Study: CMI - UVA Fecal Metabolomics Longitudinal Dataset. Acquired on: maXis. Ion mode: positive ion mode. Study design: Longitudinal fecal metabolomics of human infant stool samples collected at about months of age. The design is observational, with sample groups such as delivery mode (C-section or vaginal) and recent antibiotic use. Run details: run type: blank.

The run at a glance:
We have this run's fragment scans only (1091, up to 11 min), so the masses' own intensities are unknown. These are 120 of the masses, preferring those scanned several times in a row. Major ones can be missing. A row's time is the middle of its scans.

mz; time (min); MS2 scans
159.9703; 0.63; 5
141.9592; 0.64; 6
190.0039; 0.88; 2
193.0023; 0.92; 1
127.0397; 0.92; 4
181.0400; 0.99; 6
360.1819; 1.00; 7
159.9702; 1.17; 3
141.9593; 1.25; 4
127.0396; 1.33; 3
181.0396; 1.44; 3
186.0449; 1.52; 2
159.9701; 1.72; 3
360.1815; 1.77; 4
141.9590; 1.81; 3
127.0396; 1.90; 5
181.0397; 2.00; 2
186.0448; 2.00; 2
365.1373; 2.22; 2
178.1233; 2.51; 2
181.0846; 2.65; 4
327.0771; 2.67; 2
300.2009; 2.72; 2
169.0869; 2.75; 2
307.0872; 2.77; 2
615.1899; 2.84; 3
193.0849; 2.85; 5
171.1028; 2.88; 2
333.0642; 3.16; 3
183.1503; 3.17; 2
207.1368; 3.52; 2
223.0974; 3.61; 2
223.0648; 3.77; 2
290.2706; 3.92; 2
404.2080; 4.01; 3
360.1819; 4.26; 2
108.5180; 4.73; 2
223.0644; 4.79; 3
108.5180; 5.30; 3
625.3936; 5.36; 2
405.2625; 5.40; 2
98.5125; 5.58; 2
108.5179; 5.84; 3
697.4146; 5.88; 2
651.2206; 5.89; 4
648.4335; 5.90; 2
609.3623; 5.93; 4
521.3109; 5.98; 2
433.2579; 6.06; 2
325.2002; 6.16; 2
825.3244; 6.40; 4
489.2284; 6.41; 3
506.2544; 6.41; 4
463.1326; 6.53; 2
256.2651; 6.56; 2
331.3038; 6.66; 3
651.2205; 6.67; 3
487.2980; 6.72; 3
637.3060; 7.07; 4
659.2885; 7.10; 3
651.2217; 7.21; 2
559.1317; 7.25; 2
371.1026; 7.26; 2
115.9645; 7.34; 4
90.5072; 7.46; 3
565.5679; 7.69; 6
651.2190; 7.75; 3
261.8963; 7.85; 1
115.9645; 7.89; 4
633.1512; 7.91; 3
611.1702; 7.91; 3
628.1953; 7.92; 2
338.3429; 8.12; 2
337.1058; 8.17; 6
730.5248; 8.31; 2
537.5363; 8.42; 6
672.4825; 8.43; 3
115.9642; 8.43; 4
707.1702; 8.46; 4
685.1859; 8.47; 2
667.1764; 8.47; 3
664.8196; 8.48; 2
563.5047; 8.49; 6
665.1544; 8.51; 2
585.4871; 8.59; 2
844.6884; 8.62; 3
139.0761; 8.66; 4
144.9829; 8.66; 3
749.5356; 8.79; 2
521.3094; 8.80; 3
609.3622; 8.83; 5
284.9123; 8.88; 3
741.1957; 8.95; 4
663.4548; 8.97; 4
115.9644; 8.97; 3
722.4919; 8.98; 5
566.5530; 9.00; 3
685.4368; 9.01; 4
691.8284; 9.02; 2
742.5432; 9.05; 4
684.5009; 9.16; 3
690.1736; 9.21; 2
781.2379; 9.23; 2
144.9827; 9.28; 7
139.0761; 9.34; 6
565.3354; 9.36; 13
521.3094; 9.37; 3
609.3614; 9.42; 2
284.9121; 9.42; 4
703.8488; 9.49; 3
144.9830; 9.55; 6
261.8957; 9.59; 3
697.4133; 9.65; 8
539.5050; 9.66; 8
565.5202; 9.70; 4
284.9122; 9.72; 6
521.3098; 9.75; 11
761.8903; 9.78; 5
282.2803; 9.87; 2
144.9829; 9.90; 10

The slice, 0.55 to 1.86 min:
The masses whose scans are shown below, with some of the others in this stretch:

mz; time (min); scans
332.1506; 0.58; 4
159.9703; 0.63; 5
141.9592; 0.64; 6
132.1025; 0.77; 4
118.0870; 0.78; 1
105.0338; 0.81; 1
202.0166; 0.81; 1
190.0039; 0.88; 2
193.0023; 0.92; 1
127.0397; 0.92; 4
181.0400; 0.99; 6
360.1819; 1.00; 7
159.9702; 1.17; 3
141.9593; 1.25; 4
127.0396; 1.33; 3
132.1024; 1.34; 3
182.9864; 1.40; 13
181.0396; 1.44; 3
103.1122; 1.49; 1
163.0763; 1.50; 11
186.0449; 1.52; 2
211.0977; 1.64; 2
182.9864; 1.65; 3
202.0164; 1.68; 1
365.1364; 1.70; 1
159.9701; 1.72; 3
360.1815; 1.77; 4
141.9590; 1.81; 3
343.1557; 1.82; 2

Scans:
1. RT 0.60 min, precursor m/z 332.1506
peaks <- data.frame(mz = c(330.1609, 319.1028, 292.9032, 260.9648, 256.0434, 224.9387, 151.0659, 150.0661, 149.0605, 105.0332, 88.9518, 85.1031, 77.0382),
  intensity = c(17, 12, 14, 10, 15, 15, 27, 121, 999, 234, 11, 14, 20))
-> Diethylene glycol dibenzoate, O=C(OCCOCCOC(=O)c1ccccc1)c1ccccc1; C18H18O5, [M+NH4]+. No standard was run. Class: Benzene and substituted derivatives.
Possible structures for C18H18O5 [M+NH4]+ (probability):
- Diethylene glycol dibenzoate, O=C(OCCOCCOC(=O)c1ccccc1)c1ccccc1 (0.97)
- something else (0.03)
Peak formulas, by exact mass:
- m/z 149.0605 C9H9O2+ (C9H13NO3 lost)
- m/z 105.0332 C7H5O+ benzoyl

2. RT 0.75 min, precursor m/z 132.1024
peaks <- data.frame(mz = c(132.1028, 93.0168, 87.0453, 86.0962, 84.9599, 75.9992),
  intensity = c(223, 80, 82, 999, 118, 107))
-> C6H14NO2+; most likely C6H13NO2 as [M+H]+. No structure assigned. Class: Carboxylic acids and derivatives.
Peak formulas, by exact mass:
- m/z 132.1028 C6H14NO2+ (precursor)
- m/z 86.0962 C5H12N+ (CH2O2 lost)

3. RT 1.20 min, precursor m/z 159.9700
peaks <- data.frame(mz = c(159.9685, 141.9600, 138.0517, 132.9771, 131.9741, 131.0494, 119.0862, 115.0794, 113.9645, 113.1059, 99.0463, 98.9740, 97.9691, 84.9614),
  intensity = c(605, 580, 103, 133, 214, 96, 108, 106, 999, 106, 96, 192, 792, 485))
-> Composition C4H2NO4S+; not identified further.
Peak formulas, by exact mass:
- m/z 159.9685 C4H2NO4S+ (precursor)
- m/z 141.9600 C4NO3S+ (H2O lost)
- m/z 131.9741 C3H2NO3S+ (CO lost)
- m/z 113.9645 C3NO2S+ (CH2O2 lost)
- m/z 97.9691 C3NOS+ (CH2O3 lost)

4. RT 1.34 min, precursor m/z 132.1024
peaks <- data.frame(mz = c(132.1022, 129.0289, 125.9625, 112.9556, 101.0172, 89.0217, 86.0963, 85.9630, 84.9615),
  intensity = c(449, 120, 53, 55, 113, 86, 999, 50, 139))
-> C6H14NO2+; most likely C6H13NO2 as [M+H]+. No structure assigned. Class: Carboxylic acids and derivatives.
Possible structures for C6H13NO2 [M+H]+ (probability):
- Isoleucine, CCC(C)C(N)C(=O)O (0.15)
- Leucine, CC(C)CC(N)C(=O)O (0.06)
- something else (0.79)
Peak formulas, by exact mass:
- m/z 132.1022 C6H14NO2+ (precursor)
- m/z 86.0963 C5H12N+ (CH2O2 lost)

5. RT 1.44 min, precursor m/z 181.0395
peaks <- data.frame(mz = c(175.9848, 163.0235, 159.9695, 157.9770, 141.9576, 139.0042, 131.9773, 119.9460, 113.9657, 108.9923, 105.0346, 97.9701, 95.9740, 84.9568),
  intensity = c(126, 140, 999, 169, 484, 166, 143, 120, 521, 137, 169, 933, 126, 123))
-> Reads as inorganic or metal-containing ion.

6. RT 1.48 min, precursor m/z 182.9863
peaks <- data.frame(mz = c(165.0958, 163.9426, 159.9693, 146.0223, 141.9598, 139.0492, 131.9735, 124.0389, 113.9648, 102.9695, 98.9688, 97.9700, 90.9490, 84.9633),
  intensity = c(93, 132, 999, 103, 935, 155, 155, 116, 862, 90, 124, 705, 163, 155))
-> Reads as inorganic or metal-containing ion. This scan alone may not settle the call.

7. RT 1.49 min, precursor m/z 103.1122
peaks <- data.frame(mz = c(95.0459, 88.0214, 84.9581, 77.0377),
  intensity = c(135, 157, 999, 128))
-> Composition C6H15O+; not identified further. Some main peaks are unassigned, so the spectrum may be mixed.

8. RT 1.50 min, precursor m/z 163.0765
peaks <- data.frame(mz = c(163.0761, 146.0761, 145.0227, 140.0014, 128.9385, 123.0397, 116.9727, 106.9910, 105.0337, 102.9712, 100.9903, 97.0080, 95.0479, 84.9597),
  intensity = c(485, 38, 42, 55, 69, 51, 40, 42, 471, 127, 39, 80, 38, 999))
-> Composition C10H11O2+; not identified further. Some main peaks are unassigned, so the spectrum may be mixed.

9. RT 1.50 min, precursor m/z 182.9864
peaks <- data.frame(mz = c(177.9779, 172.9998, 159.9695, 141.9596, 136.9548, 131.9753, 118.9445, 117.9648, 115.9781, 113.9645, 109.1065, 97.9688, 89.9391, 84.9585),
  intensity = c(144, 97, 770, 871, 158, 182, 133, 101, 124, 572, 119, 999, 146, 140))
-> Reads as inorganic or metal-containing ion.

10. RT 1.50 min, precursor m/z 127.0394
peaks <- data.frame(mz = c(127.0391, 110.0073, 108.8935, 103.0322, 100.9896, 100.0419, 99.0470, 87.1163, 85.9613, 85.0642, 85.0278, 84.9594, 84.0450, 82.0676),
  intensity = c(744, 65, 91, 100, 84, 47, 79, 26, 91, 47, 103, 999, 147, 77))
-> Ion formula probably C6H7O3+. This scan alone may not settle the call. Some main peaks are unassigned, so the spectrum may be mixed.

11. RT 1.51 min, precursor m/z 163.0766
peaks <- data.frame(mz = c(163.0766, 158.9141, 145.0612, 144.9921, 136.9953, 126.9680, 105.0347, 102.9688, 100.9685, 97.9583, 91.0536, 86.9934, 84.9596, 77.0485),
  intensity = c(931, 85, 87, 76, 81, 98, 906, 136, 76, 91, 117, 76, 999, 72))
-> Ion formula probably C10H11O2+. This scan alone may not settle the call.

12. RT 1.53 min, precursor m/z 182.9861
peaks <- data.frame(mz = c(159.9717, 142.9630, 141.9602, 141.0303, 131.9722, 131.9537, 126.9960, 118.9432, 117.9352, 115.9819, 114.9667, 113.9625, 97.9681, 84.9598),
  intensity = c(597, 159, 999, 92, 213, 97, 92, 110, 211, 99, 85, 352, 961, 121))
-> Reads as inorganic or metal-containing ion.

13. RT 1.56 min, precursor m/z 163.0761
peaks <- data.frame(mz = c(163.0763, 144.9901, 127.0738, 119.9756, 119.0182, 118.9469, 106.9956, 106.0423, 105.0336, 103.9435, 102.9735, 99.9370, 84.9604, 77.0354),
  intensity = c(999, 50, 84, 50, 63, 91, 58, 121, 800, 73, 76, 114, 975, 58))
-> Composition C10H11O2+; not identified further.

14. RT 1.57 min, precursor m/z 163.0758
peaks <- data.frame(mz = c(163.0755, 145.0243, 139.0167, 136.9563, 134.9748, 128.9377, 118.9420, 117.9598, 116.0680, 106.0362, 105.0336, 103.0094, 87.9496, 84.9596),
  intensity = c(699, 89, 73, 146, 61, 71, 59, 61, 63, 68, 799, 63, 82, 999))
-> Composition C10H11O2+; not identified further.

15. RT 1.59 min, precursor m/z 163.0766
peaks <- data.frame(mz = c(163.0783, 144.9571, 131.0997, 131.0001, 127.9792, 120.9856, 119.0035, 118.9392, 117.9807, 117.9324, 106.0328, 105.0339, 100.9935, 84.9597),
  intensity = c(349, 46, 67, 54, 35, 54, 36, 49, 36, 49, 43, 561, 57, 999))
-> Composition C10H11O2+; not identified further. Some main peaks are unassigned, so the spectrum may be mixed.

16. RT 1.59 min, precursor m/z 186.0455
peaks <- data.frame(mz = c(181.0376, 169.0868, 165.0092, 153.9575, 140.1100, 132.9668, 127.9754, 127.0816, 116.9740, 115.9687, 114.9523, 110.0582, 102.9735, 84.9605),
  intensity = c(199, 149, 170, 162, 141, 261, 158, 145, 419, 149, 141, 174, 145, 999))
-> Unknown.

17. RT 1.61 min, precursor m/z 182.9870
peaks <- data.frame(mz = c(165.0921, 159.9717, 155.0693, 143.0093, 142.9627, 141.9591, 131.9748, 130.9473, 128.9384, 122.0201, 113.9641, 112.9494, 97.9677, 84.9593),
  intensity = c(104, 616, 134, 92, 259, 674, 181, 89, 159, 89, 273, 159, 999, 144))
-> Reads as inorganic or metal-containing ion.

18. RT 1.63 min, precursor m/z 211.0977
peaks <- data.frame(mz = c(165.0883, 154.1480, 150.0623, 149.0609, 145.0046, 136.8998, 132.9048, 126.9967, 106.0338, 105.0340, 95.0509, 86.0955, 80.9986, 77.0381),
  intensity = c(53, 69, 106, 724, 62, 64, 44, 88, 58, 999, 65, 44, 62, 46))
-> [M+H]+ of C11H14O4, probably 2-(2-Hydroxyethoxy)ethyl benzoate, O=C(OCCOCCO)c1ccccc1. Class: Benzene and substituted derivatives. This scan alone may not settle the call.
Possible structures for C11H14O4 [M+H]+ (probability):
- 2-(2-Hydroxyethoxy)ethyl benzoate, O=C(OCCOCCO)c1ccccc1 (0.76)
- something else (0.24)
Peak formulas, by exact mass:
- m/z 105.0340 C7H5O+ benzoyl
- m/z 77.0381 C6H5+ phenyl

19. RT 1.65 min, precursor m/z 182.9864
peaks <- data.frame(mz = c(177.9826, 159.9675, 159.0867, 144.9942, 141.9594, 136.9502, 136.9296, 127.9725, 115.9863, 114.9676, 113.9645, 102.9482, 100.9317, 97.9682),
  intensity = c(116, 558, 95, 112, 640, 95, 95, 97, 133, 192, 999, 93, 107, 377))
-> Reads as inorganic or metal-containing ion. This scan alone may not settle the call.

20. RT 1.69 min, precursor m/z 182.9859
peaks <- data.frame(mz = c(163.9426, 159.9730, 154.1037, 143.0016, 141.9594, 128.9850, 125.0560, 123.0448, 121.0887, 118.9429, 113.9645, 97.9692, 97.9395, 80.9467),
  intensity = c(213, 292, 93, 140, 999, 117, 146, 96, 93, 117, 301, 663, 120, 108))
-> Reads as inorganic or metal-containing ion.

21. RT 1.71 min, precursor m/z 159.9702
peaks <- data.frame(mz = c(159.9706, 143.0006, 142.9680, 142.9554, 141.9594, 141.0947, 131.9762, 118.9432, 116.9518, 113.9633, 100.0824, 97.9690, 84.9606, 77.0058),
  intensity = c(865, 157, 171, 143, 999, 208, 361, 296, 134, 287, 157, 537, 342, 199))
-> Ion formula probably C4H2NO4S+.

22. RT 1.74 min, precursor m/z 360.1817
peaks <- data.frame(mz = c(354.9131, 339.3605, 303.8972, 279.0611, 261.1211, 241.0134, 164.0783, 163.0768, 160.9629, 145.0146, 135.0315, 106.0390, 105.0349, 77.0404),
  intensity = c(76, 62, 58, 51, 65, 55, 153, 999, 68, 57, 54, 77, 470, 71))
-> Composition C20H26NO5+; not identified further. This scan alone may not settle the call.

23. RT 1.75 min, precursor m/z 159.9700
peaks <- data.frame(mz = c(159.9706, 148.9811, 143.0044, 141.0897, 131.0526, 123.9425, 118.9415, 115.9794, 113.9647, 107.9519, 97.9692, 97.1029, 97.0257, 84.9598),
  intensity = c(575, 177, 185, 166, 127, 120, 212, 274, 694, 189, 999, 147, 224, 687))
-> Ion formula probably C4H2NO4S+.

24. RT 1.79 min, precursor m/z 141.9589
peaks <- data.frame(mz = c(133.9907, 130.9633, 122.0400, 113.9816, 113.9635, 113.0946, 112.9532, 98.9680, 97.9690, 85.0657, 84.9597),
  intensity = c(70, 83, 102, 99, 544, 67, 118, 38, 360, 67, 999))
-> Reads as inorganic or metal-containing ion.

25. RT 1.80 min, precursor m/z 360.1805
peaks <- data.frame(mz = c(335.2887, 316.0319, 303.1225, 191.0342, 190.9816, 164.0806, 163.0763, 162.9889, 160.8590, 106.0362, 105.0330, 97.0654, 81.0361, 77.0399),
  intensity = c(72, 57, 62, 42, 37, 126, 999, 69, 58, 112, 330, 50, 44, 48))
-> Composition C20H26NO5+; not identified further. This scan alone may not settle the call.
Peak formulas, by exact mass:
- m/z 303.1225 C17H19O5+ (C3H7N lost)
- m/z 191.0342 C10H7O4+ (C10H19NO lost)
- m/z 163.0763 C10H11O2+ (C10H15NO3 lost)
- m/z 105.0330 C7H5O+
- m/z 97.0654 C6H9O+

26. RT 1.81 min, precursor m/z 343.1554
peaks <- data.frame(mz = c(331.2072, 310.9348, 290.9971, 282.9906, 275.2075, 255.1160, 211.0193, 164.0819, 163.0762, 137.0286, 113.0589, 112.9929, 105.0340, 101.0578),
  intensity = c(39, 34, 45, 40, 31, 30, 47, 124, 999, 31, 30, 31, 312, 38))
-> Tentatively Di(propylene glycol) dibenzoate, CC(COCC(C)OC(=O)c1ccccc1)OC(=O)c1ccccc1 or a related isomer (C20H22O5, [M+H]+). This scan alone may not settle the call.
Possible structures for C20H22O5 [M+H]+ (probability):
- Di(propylene glycol) dibenzoate, CC(COCC(C)OC(=O)c1ccccc1)OC(=O)c1ccccc1 (0.39)
- 2-(2-benzoyloxypropoxy)propyl benzoate, CC(COC(=O)c1ccccc1)OCC(C)OC(=O)c1ccccc1 (0.19)
- 3-(3-benzoyloxypropoxy)propyl benzoate, O=C(OCCCOCCCOC(=O)c1ccccc1)c1ccccc1 (0.09)
- 3-(2-benzoyloxypropoxy)propyl benzoate, CC(COCCCOC(=O)c1ccccc1)OC(=O)c1ccccc1 (0.03)
- something else (0.30)
Peak formulas, by exact mass:
- m/z 163.0762 C10H11O2+ (C10H12O3 lost)
- m/z 105.0340 C7H5O+

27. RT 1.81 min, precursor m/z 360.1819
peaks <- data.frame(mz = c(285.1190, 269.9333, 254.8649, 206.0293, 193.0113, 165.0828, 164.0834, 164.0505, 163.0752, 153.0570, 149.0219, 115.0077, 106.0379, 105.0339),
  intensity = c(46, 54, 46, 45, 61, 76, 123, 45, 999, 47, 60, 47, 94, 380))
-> Composition C20H26NO5+; not identified further. This scan alone may not settle the call.
Peak formulas, by exact mass:
- m/z 164.0834 C10H12O2+•
- m/z 163.0752 C10H11O2+ (C10H15NO3 lost)
- m/z 105.0339 C7H5O+

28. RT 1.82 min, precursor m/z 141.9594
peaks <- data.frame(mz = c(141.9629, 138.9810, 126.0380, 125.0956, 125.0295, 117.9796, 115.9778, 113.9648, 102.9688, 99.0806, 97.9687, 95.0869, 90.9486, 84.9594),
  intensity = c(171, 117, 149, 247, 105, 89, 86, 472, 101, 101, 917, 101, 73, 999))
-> Reads as inorganic or metal-containing ion.

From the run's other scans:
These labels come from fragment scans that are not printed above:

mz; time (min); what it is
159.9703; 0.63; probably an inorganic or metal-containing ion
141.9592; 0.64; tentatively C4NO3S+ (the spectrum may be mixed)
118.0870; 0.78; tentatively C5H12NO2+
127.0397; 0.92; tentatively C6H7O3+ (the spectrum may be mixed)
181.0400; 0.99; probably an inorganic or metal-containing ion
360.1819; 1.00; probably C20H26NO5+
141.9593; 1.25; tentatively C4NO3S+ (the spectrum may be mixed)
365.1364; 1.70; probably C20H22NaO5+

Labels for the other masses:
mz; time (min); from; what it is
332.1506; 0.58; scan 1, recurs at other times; Diethylene glycol dibenzoate, C18H18O5 [M+NH4]+, usually a lab contaminant (perhaps background, or a peak's tail)
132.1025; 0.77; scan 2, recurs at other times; probably C6H13NO2 [M+H]+ (perhaps background, or a peak's tail)
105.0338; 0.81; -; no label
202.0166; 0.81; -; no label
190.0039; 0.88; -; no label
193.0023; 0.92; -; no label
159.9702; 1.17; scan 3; C4H2NO4S+
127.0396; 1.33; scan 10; tentatively C6H7O3+ (the spectrum may be mixed)
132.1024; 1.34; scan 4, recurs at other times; probably C6H13NO2 [M+H]+ (perhaps background, or a peak's tail)
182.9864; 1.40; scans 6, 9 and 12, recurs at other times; probably an inorganic or metal-containing ion (perhaps background, or a peak's tail)
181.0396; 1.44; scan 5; probably an inorganic or metal-containing ion
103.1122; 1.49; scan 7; probably C6H15O+ (the spectrum may be mixed)
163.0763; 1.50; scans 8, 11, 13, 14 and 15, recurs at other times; probably C10H11O2+ (the spectrum may be mixed) (perhaps background, or a peak's tail)
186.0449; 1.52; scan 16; no label
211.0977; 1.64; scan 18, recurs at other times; likely 2-(2-Hydroxyethoxy)ethyl benzoate, C11H14O4 [M+H]+, usually a lab contaminant (perhaps background, or a peak's tail)
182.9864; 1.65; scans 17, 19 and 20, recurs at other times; probably an inorganic or metal-containing ion (perhaps background, or a peak's tail)
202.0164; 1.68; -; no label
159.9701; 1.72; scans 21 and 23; tentatively C4H2NO4S+
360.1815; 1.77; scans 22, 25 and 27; probably C20H26NO5+
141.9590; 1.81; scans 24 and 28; probably an inorganic or metal-containing ion
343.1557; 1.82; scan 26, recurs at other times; tentatively Di(propylene glycol) dibenzoate or an isomer, C20H22O5 [M+H]+, usually a lab contaminant (perhaps background, or a peak's tail)